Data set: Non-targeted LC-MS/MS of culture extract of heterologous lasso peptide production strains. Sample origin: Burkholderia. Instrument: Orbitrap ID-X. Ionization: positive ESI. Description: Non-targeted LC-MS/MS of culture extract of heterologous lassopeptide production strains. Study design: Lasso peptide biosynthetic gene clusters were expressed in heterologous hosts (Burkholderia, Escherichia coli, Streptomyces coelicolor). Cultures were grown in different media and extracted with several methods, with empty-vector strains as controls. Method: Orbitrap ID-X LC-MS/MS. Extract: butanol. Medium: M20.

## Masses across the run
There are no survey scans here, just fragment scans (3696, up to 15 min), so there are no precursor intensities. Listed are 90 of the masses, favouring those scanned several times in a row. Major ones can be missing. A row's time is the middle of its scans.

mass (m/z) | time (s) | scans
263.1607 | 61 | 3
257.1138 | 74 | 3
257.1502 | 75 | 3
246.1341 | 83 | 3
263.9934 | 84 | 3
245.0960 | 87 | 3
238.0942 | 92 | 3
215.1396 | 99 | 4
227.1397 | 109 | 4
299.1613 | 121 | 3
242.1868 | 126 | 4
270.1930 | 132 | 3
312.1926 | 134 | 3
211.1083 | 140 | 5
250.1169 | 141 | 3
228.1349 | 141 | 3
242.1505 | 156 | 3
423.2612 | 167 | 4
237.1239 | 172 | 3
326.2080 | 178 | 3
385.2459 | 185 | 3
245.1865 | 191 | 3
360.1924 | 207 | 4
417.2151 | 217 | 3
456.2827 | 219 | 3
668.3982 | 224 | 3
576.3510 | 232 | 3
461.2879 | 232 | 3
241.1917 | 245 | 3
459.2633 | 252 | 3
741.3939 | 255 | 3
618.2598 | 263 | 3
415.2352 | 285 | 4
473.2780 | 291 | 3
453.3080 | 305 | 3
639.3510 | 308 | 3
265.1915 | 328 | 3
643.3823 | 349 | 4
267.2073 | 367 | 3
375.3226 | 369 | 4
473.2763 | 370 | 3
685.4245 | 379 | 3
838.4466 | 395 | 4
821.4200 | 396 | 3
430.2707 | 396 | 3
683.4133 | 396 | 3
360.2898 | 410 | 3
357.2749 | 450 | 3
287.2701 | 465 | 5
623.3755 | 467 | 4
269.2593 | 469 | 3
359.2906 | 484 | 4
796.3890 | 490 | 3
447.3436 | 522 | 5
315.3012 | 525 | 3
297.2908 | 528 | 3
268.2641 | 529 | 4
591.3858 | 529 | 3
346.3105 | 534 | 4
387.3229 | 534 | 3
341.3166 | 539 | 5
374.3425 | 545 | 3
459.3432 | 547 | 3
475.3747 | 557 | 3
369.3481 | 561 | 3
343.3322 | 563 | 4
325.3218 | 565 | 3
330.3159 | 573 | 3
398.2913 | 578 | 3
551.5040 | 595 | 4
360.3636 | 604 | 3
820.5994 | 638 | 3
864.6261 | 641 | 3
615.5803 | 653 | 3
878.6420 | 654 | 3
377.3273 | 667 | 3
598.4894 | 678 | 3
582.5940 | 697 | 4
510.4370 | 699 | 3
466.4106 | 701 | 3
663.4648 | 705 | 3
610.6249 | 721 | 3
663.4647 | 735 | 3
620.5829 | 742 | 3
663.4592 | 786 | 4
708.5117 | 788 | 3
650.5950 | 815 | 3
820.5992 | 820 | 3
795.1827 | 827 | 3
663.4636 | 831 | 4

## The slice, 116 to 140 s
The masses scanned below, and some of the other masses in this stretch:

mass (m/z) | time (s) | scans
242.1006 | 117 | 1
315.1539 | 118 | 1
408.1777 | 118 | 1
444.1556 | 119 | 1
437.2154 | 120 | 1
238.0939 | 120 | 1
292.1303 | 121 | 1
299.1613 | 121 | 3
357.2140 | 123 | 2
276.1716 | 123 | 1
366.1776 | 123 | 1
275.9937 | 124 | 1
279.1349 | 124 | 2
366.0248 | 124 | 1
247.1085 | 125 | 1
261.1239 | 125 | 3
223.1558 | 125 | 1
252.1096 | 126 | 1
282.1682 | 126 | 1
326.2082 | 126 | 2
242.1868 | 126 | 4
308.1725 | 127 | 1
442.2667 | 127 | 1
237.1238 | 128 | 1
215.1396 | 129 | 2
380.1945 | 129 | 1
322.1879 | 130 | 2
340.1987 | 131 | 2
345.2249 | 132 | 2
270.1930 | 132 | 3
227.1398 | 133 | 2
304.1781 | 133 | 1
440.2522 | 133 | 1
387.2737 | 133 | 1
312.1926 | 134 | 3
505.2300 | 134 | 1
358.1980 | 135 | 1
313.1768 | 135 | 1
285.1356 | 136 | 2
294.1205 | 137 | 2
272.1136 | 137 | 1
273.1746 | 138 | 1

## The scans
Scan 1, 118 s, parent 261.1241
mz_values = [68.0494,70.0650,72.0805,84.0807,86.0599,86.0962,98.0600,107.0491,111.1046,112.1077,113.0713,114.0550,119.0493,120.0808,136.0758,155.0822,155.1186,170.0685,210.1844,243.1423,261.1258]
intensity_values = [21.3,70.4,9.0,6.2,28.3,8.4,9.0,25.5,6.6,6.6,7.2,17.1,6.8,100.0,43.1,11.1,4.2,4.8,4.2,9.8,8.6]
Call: C14H17N2O3+; most likely C14H16N2O3 as [M+H]+. No structure assigned. Confidence 0.92. Likely class: Carboxylic acids and derivatives.
Assigned peaks:
  261.1258: C14H17N2O3+ (precursor)
  155.0822: C7H11N2O2+ (loss of C7H6O)
  136.0758: C8H10NO+ (loss of C6H7NO2)
  120.0808: C8H10N+ (loss of C6H7NO3)
  119.0493: C8H7O+ (loss of C6H10N2O2)
  114.0550: C5H8NO2+ (loss of C9H9NO)
  113.0713: C5H9N2O+ (loss of C9H8O2)
  107.0491: C7H7O+ (loss of C7H10N2O2)
  98.0600: C5H8NO+ (loss of C9H9NO2)
  86.0962: C5H12N+ (loss of C9H5NO3)
  86.0599: C4H8NO+ (loss of C10H9NO2)
  84.0807: C5H10N+ (loss of C9H7NO3)
  72.0805: C4H10N+ (loss of C10H7NO3)
  70.0650: C4H8N+ (loss of C10H9NO3)
  68.0494: C4H6N+ (loss of C10H11NO3)

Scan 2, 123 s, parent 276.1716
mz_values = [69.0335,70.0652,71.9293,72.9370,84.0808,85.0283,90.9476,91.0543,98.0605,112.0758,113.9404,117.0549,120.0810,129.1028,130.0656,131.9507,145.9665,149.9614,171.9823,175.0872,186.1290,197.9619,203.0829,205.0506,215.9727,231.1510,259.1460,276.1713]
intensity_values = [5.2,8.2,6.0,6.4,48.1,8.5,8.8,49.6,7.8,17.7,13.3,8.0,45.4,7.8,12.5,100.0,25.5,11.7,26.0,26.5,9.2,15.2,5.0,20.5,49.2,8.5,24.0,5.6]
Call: Composition C15H22N3O2+; not identified further. A better scan would help confirm this. Much of the strong signal is not assigned to this ion.

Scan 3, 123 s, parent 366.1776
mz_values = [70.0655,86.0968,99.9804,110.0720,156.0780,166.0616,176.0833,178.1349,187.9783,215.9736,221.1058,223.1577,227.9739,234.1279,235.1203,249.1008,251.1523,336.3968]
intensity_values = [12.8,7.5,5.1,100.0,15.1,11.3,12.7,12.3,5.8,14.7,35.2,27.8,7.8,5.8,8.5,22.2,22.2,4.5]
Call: Tentative composition C16H24N5O5+. Confidence 0.81.
Assigned peaks:
  251.1523: C14H21NO3+•
  223.1577: C13H21NO2+•
  221.1058: C12H15NO3+•
  176.0833: C11H12O2+•
  166.0616: C7H8N3O2+
  110.0720: C5H8N3+
  86.0968: C5H12N+
  70.0655: C4H8N+

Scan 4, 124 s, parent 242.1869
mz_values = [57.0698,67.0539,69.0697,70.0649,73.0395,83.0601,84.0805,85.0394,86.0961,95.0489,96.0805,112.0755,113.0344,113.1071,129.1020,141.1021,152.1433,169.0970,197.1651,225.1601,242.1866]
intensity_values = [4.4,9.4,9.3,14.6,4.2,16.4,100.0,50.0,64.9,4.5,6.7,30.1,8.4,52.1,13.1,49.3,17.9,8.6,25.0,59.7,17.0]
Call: C12H24N3O2+; most likely C12H23N3O2 as [M+H]+. No structure assigned. Confidence 0.72.
Assigned peaks:
  242.1866: C12H24N3O2+ (precursor)
  225.1601: C12H21N2O2+ (loss of NH3)
  197.1651: C11H21N2O+ (loss of CH3NO)
  169.0970: C8H13N2O2+ (loss of C4H11N)
  152.1433: C10H18N+ (loss of C2H6N2O2)
  141.1021: C7H13N2O+ (loss of C5H11NO)
  129.1020: C6H13N2O+ (loss of C6H11NO)
  113.1071: C6H13N2+ (loss of C6H11NO2)
  113.0344: C4H5N2O2+ (loss of C8H19N)
  112.0755: C6H10NO+ (loss of C6H14N2O)
  96.0805: C6H10N+ (loss of C6H14N2O2)
  95.0489: C6H7O+ (loss of C6H17N3O)
  86.0961: C5H12N+ (loss of C7H12N2O2)
  85.0394: C3H5N2O+ (loss of C9H19NO)
  84.0805: C5H10N+ (loss of C7H14N2O2)
  83.0601: C4H7N2+ (loss of C8H17NO2)
  73.0395: C2H5N2O+ (loss of C10H19NO)
  70.0649: C4H8N+ (loss of C8H16N2O2)
  69.0697: C5H9+ (loss of C7H15N3O2)
  67.0539: C5H7+ (loss of C7H17N3O2)
  57.0698: C4H9+ (loss of C8H15N3O2)
Ranked candidates for C12H23N3O2 [M+H]+:
  3-(4-aminobutyl)-6-(2-methylpropyl)piperazine-2,5-dione, CC(C)CC1NC(=O)C(CCCCN)NC1=O: 23%
  3-(4-aminobutyl)-6-[(2S)-butan-2-yl]piperazine-2,5-dione, CCC(C)C1NC(=O)C(CCCCN)NC1=O (in silico): 4%
  other: 73%

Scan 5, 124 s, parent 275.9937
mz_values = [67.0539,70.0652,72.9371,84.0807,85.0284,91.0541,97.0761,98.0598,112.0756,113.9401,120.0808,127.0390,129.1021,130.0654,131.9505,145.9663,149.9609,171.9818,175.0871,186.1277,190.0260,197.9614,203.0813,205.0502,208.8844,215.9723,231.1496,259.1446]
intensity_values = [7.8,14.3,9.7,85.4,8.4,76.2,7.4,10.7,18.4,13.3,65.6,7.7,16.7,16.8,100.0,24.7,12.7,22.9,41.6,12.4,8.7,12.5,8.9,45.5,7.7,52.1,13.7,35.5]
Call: Probably not a sample metabolite as such: iron adduct ion, FeC9H11NO4Na+. Confidence 0.78.

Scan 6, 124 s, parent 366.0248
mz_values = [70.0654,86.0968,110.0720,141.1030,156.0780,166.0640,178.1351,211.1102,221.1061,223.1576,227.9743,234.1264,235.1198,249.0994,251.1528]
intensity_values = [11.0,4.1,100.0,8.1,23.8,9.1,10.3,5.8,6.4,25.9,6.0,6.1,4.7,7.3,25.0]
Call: By mass alone: 141.1030 C7H13N2O+, 70.0654 C4H8N+. No formula scored well. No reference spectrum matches.

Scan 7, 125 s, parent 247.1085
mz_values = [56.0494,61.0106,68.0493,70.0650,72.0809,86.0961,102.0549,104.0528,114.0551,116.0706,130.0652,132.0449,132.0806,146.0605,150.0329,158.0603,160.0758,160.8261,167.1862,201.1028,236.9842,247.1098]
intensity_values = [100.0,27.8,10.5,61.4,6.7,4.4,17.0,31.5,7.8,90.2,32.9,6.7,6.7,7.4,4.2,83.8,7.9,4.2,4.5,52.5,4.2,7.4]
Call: Composition C13H15N2O3+; not identified further. Confidence 0.99.
Assigned peaks:
  247.1098: C13H15N2O3+ (precursor)
  201.1028: C12H13N2O+ (loss of CH2O2)
  160.0758: C10H10NO+ (loss of C3H5NO2)
  158.0603: C10H8NO+ (loss of C3H7NO2)
  146.0605: C9H8NO+ (loss of C4H7NO2)
  132.0806: C9H10N+ (loss of C4H5NO3)
  132.0449: C8H6NO+ (loss of C5H9NO2)
  130.0652: C9H8N+ (loss of C4H7NO3)
  116.0706: C5H10NO2+ (loss of C8H5NO)
  114.0551: C5H8NO2+ (loss of C8H7NO)
  102.0549: C4H8NO2+ (loss of C9H7NO)
  72.0809: C4H10N+ (loss of C9H5NO3)
  70.0650: C4H8N+ (loss of C9H7NO3)
  68.0493: C4H6N+ (loss of C9H9NO3)
  56.0494: C3H6N+ (loss of C10H9NO3)

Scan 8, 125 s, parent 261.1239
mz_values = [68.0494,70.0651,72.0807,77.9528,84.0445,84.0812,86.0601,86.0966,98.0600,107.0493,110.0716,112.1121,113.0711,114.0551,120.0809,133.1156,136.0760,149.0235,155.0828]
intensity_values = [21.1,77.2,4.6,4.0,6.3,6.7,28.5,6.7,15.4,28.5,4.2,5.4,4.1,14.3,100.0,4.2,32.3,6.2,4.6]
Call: Composition C14H17N2O3+; not identified further. Confidence 1.00. Likely class: Carboxylic acids and derivatives.
Assigned peaks:
  149.0235: C8H5O3+ (loss of C6H12N2)
  136.0760: C8H10NO+ (loss of C6H7NO2)
  120.0809: C8H10N+ (loss of C6H7NO3)
  114.0551: C5H8NO2+ (loss of C9H9NO)
  113.0711: C5H9N2O+ (loss of C9H8O2)
  107.0493: C7H7O+ (loss of C7H10N2O2)
  98.0600: C5H8NO+ (loss of C9H9NO2)
  86.0966: C5H12N+ (loss of C9H5NO3)
  86.0601: C4H8NO+ (loss of C10H9NO2)
  84.0812: C5H10N+ (loss of C9H7NO3)
  84.0445: C4H6NO+ (loss of C10H11NO2)
  72.0807: C4H10N+ (loss of C10H7NO3)
  70.0651: C4H8N+ (loss of C10H9NO3)
  68.0494: C4H6N+ (loss of C10H11NO3)

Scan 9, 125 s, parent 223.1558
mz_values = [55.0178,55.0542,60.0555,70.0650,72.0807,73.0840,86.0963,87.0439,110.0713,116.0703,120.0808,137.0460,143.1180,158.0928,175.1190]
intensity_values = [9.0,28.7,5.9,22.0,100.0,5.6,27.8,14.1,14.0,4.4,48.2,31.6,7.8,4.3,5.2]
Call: Tentative composition C11H19N4O+. Confidence 0.60.
Assigned peaks:
  143.1180: C7H15N2O+ (loss of C4H4N2)
  137.0460: C5H5N4O+ (loss of C6H14)
  120.0808: C8H10N+ (loss of C3H9N3O)
  110.0713: C5H8N3+ (loss of C6H11NO)
  86.0963: C5H12N+ (loss of C6H7N3O)
  72.0807: C4H10N+ (loss of C7H9N3O)
  70.0650: C4H8N+ (loss of C7H11N3O)
  55.0542: C4H7+ (loss of C7H12N4O)
  55.0178: C3H3O+ (loss of C8H16N4)

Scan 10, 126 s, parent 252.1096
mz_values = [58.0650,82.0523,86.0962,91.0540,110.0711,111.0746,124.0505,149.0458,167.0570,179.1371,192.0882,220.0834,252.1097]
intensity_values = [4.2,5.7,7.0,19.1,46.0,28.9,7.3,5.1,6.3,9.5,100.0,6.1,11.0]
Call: C10H14N5O3+; most likely C10H13N5O3 as [M+H]+. No structure assigned. Confidence 0.81.
Assigned peaks:
  252.1097: C10H14N5O3+ (precursor)
  220.0834: C9H10N5O2+ (loss of CH4O)
  192.0882: C8H10N5O+ (loss of C2H4O2)
  167.0570: C6H7N4O2+ (loss of C4H7NO)
  149.0458: C6H5N4O+ (loss of C4H9NO2)
  124.0505: C5H6N3O+ (loss of C5H8N2O2)
  110.0711: C5H8N3+ (loss of C5H6N2O3)
  91.0540: C7H7+ (loss of C3H7N5O3)
  58.0650: C3H8N+ (loss of C7H6N4O3)

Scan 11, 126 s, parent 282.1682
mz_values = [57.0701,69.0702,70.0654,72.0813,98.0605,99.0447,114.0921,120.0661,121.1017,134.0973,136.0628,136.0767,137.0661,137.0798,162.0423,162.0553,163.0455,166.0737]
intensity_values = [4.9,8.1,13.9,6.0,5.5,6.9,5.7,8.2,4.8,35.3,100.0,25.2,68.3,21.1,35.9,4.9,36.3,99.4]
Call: By mass alone: 120.0661 C4H10NO3+, 114.0921 C6H12NO+, 99.0447 C5H7O2+, 98.0605 C5H8NO+, 72.0813 C4H10N+, 70.0654 C4H8N+, 69.0702 C5H9+. No formula scored well. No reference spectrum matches.

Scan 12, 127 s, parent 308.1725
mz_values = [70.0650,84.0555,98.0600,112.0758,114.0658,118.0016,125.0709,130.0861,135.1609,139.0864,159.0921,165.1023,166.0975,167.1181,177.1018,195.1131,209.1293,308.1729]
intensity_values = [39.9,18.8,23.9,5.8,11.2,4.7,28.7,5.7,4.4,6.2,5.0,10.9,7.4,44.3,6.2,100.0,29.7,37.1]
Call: C14H22N5O3+; most likely C14H21N5O3 as [M+H]+. No structure assigned. Confidence 0.74.
Assigned peaks:
  308.1729: C14H22N5O3+ (precursor)
  209.1293: C11H17N2O2+ (loss of C3H5N3O)
  195.1131: C10H15N2O2+ (loss of C4H7N3O)
  177.1018: C10H13N2O+ (loss of C4H9N3O2)
  167.1181: C9H15N2O+ (loss of C5H7N3O2)
  166.0975: C8H12N3O+ (loss of C6H10N2O2)
  165.1023: C9H13N2O+ (loss of C5H9N3O2)
  159.0921: C10H11N2+ (loss of C4H11N3O3)
  139.0864: C7H11N2O+ (loss of C7H11N3O2)
  130.0861: C6H12NO2+ (loss of C8H10N4O)
  125.0709: C6H9N2O+ (loss of C8H13N3O2)
  114.0658: C4H8N3O+ (loss of C10H14N2O2)
  112.0758: C6H10NO+ (loss of C8H12N4O2)
  98.0600: C5H8NO+
  84.0555: C3H6N3+
  70.0650: C4H8N+

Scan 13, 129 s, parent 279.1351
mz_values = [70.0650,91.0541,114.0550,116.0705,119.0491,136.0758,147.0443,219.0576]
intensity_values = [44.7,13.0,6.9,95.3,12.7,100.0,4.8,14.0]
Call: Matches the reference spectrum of tyrosyl-proline. Formula C14H18N2O4, ion [M+H]+, structure NC(Cc1ccc(O)cc1)C(=O)N1CCCC1C(=O)O. No standard was run, so an isomer is possible. Belongs to Carboxylic acids and derivatives.
Assigned peaks:
  147.0443: C9H7O2+ (loss of C5H12N2O2)
  136.0758: C8H10NO+ tyrosine immonium
  119.0491: C8H7O+ (loss of C6H12N2O3)
  116.0705: C5H10NO2+ (loss of C9H9NO2)
  114.0550: C5H8NO2+ (loss of C9H11NO2)
  91.0541: C7H7+ benzyl/tropylium
  70.0650: C4H8N+ pyrrolinium (proline/pyrrolidine immonium)

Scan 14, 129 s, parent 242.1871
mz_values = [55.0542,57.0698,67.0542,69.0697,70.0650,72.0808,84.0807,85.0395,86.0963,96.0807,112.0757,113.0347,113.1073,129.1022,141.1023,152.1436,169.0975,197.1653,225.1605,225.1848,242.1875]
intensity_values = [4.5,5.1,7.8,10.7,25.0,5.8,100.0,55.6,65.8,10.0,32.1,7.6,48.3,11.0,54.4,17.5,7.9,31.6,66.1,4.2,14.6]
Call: C12H24N3O2+; most likely C12H23N3O2 as [M+H]+. No structure assigned. Confidence 0.73.
Assigned peaks:
  242.1875: C12H24N3O2+ (precursor)
  225.1605: C12H21N2O2+ (loss of NH3)
  197.1653: C11H21N2O+ (loss of CH3NO)
  169.0975: C8H13N2O2+ (loss of C4H11N)
  152.1436: C10H18N+ (loss of C2H6N2O2)
  141.1023: C7H13N2O+ (loss of C5H11NO)
  129.1022: C6H13N2O+ (loss of C6H11NO)
  113.1073: C6H13N2+ (loss of C6H11NO2)
  113.0347: C4H5N2O2+ (loss of C8H19N)
  112.0757: C6H10NO+ (loss of C6H14N2O)
  96.0807: C6H10N+ (loss of C6H14N2O2)
  86.0963: C5H12N+ (loss of C7H12N2O2)
  85.0395: C3H5N2O+ (loss of C9H19NO)
  84.0807: C5H10N+ (loss of C7H14N2O2)
  72.0808: C4H10N+ (loss of C8H14N2O2)
  70.0650: C4H8N+ (loss of C8H16N2O2)
  69.0697: C5H9+ (loss of C7H15N3O2)
  67.0542: C5H7+ (loss of C7H17N3O2)
  57.0698: C4H9+ (loss of C8H15N3O2)
  55.0542: C4H7+ (loss of C8H17N3O2)
Ranked candidates for C12H23N3O2 [M+H]+:
  3-(4-aminobutyl)-6-(2-methylpropyl)piperazine-2,5-dione, CC(C)CC1NC(=O)C(CCCCN)NC1=O: 34%
  3-(4-aminobutyl)-6-[(2S)-butan-2-yl]piperazine-2,5-dione, CCC(C)C1NC(=O)C(CCCCN)NC1=O (in silico): 12%
  other: 54%

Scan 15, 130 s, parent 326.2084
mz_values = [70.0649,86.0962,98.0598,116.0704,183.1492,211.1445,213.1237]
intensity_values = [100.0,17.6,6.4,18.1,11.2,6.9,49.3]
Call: Tentatively Ile-Pro-Pro, CCC(C)C(N)C(=O)N1CCCC1C(=O)N1CCCC1C(=O)O or a related isomer (C16H27N3O4, [M+H]+). Confidence 0.57. Likely class: Polypeptides.
Assigned peaks:
  213.1237: C10H17N2O3+ (loss of C6H11NO)
  211.1445: C11H19N2O2+ (loss of C5H9NO2)
  183.1492: C10H19N2O+ (loss of C6H9NO3)
  116.0704: C5H10NO2+
  98.0598: C5H8NO+
  86.0962: C5H12N+
  70.0649: C4H8N+

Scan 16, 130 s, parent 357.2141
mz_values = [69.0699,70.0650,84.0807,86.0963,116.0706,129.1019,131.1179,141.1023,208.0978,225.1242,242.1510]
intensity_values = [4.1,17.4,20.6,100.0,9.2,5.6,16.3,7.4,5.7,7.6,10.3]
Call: C16H29N4O5+; most likely C16H28N4O5 as [M+H]+. No structure assigned. Confidence 0.96.
Assigned peaks:
  225.1242: C11H17N2O3+ (loss of C5H12N2O2)
  208.0978: C11H14NO3+ (loss of C5H15N3O2)
  141.1023: C7H13N2O+
  131.1179: C6H15N2O+
  129.1019: C6H13N2O+
  116.0706: C5H10NO2+
  86.0963: C5H12N+
  84.0807: C5H10N+
  70.0650: C4H8N+
  69.0699: C5H9+
Ranked candidates for C16H28N4O5 [M+H]+:
  Ile-Gln-Pro, CCC(C)C(N)C(=O)NC(CCC(N)=O)C(=O)N1CCCC1C(=O)O: 29%
  Leu-Gln-Pro, CC(C)CC(N)C(=O)NC(CCC(N)=O)C(=O)N1CCCC1C(=O)O: 6%
  other: 65%

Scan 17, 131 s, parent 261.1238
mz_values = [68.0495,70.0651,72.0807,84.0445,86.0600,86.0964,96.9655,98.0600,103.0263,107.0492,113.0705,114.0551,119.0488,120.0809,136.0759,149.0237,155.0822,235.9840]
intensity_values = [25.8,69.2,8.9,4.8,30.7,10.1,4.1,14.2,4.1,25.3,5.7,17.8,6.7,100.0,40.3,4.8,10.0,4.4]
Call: Composition C14H17N2O3+; not identified further. Confidence 1.00. Likely class: Carboxylic acids and derivatives.
Assigned peaks:
  155.0822: C7H11N2O2+ (loss of C7H6O)
  149.0237: C8H5O3+ (loss of C6H12N2)
  136.0759: C8H10NO+ (loss of C6H7NO2)
  120.0809: C8H10N+ (loss of C6H7NO3)
  119.0488: C8H7O+ (loss of C6H10N2O2)
  114.0551: C5H8NO2+ (loss of C9H9NO)
  113.0705: C5H9N2O+ (loss of C9H8O2)
  107.0492: C7H7O+ (loss of C7H10N2O2)
  98.0600: C5H8NO+ (loss of C9H9NO2)
  86.0964: C5H12N+ (loss of C9H5NO3)
  86.0600: C4H8NO+ (loss of C10H9NO2)
  84.0445: C4H6NO+ (loss of C10H11NO2)
  72.0807: C4H10N+ (loss of C10H7NO3)
  70.0651: C4H8N+ (loss of C10H9NO3)
  68.0495: C4H6N+ (loss of C10H11NO3)

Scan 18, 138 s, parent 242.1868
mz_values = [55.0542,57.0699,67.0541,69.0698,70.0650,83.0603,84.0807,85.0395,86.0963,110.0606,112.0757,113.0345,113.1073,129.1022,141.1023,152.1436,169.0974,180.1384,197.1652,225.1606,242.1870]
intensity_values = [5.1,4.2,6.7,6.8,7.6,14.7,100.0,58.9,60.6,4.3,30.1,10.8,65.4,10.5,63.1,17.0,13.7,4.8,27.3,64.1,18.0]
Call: C12H24N3O2+; most likely C12H23N3O2 as [M+H]+. No structure assigned. Confidence 0.73.
Assigned peaks:
  242.1870: C12H24N3O2+ (precursor)
  225.1606: C12H21N2O2+ (loss of NH3)
  197.1652: C11H21N2O+ (loss of CH3NO)
  180.1384: C11H18NO+ (loss of CH6N2O)
  169.0974: C8H13N2O2+ (loss of C4H11N)
  152.1436: C10H18N+ (loss of C2H6N2O2)
  141.1023: C7H13N2O+ (loss of C5H11NO)
  129.1022: C6H13N2O+ (loss of C6H11NO)
  113.1073: C6H13N2+ (loss of C6H11NO2)
  113.0345: C4H5N2O2+ (loss of C8H19N)
  112.0757: C6H10NO+ (loss of C6H14N2O)
  110.0606: C6H8NO+ (loss of C6H16N2O)
  86.0963: C5H12N+ (loss of C7H12N2O2)
  85.0395: C3H5N2O+ (loss of C9H19NO)
  84.0807: C5H10N+ (loss of C7H14N2O2)
  83.0603: C4H7N2+ (loss of C8H17NO2)
  70.0650: C4H8N+ (loss of C8H16N2O2)
  69.0698: C5H9+ (loss of C7H15N3O2)
  67.0541: C5H7+ (loss of C7H17N3O2)
  57.0699: C4H9+ (loss of C8H15N3O2)
  55.0542: C4H7+ (loss of C8H17N3O2)
Ranked candidates for C12H23N3O2 [M+H]+:
  3-(4-aminobutyl)-6-(2-methylpropyl)piperazine-2,5-dione, CC(C)CC1NC(=O)C(CCCCN)NC1=O: 34%
  3-(4-aminobutyl)-6-[(2S)-butan-2-yl]piperazine-2,5-dione, CCC(C)C1NC(=O)C(CCCCN)NC1=O (in silico): 12%
  other: 54%

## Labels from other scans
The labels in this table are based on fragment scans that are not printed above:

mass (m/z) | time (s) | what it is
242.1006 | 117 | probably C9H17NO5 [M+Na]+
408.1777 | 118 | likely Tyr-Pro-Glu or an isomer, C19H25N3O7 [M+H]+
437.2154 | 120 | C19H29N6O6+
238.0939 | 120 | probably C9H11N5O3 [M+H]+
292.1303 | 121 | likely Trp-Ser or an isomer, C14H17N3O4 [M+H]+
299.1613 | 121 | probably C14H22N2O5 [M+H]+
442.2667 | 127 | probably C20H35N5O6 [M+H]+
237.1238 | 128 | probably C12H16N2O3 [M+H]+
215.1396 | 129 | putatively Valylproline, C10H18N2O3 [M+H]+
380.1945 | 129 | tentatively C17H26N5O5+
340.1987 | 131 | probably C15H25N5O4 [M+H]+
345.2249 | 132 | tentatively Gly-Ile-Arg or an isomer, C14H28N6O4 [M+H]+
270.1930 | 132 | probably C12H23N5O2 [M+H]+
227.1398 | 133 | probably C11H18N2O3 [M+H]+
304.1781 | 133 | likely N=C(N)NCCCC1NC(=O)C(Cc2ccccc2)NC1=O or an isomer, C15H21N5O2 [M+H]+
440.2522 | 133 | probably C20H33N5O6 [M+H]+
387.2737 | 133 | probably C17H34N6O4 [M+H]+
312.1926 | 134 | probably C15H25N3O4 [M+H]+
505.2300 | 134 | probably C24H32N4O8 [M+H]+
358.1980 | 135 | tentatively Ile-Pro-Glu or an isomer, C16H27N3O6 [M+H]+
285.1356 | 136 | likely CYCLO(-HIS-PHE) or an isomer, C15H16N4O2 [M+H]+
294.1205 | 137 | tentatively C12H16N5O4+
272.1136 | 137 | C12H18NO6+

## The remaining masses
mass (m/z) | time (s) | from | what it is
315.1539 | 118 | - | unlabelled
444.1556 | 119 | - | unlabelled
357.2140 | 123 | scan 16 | probably C16H28N4O5 [M+H]+
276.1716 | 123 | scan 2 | probably C15H22N3O2+ (the spectrum may be mixed)
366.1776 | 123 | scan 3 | tentatively C16H24N5O5+
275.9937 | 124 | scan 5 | probably an iron adduct ion
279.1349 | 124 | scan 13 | putatively tyrosyl-proline, C14H18N2O4 [M+H]+
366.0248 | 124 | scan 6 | unlabelled
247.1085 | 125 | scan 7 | C13H15N2O3+
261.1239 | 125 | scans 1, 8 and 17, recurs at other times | probably C14H16N2O3 [M+H]+ (perhaps background, or a peak's tail)
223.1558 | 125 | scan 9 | tentatively C11H19N4O+
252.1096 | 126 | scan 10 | probably C10H13N5O3 [M+H]+
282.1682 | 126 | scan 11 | unlabelled
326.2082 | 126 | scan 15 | tentatively Ile-Pro-Pro or an isomer, C16H27N3O4 [M+H]+
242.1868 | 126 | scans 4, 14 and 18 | probably C12H23N3O2 [M+H]+
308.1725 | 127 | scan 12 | probably C14H21N5O3 [M+H]+
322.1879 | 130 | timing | probably [M+H-H2O]+ of the molecule that gives 340.1987 (C15H25N5O4)
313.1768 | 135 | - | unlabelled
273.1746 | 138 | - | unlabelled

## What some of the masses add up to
- At 131 s, 2 masses probably come from one molecule, C15H25N5O4: 340.1987 [M+H]+ and 322.1879 [M+H-H2O]+.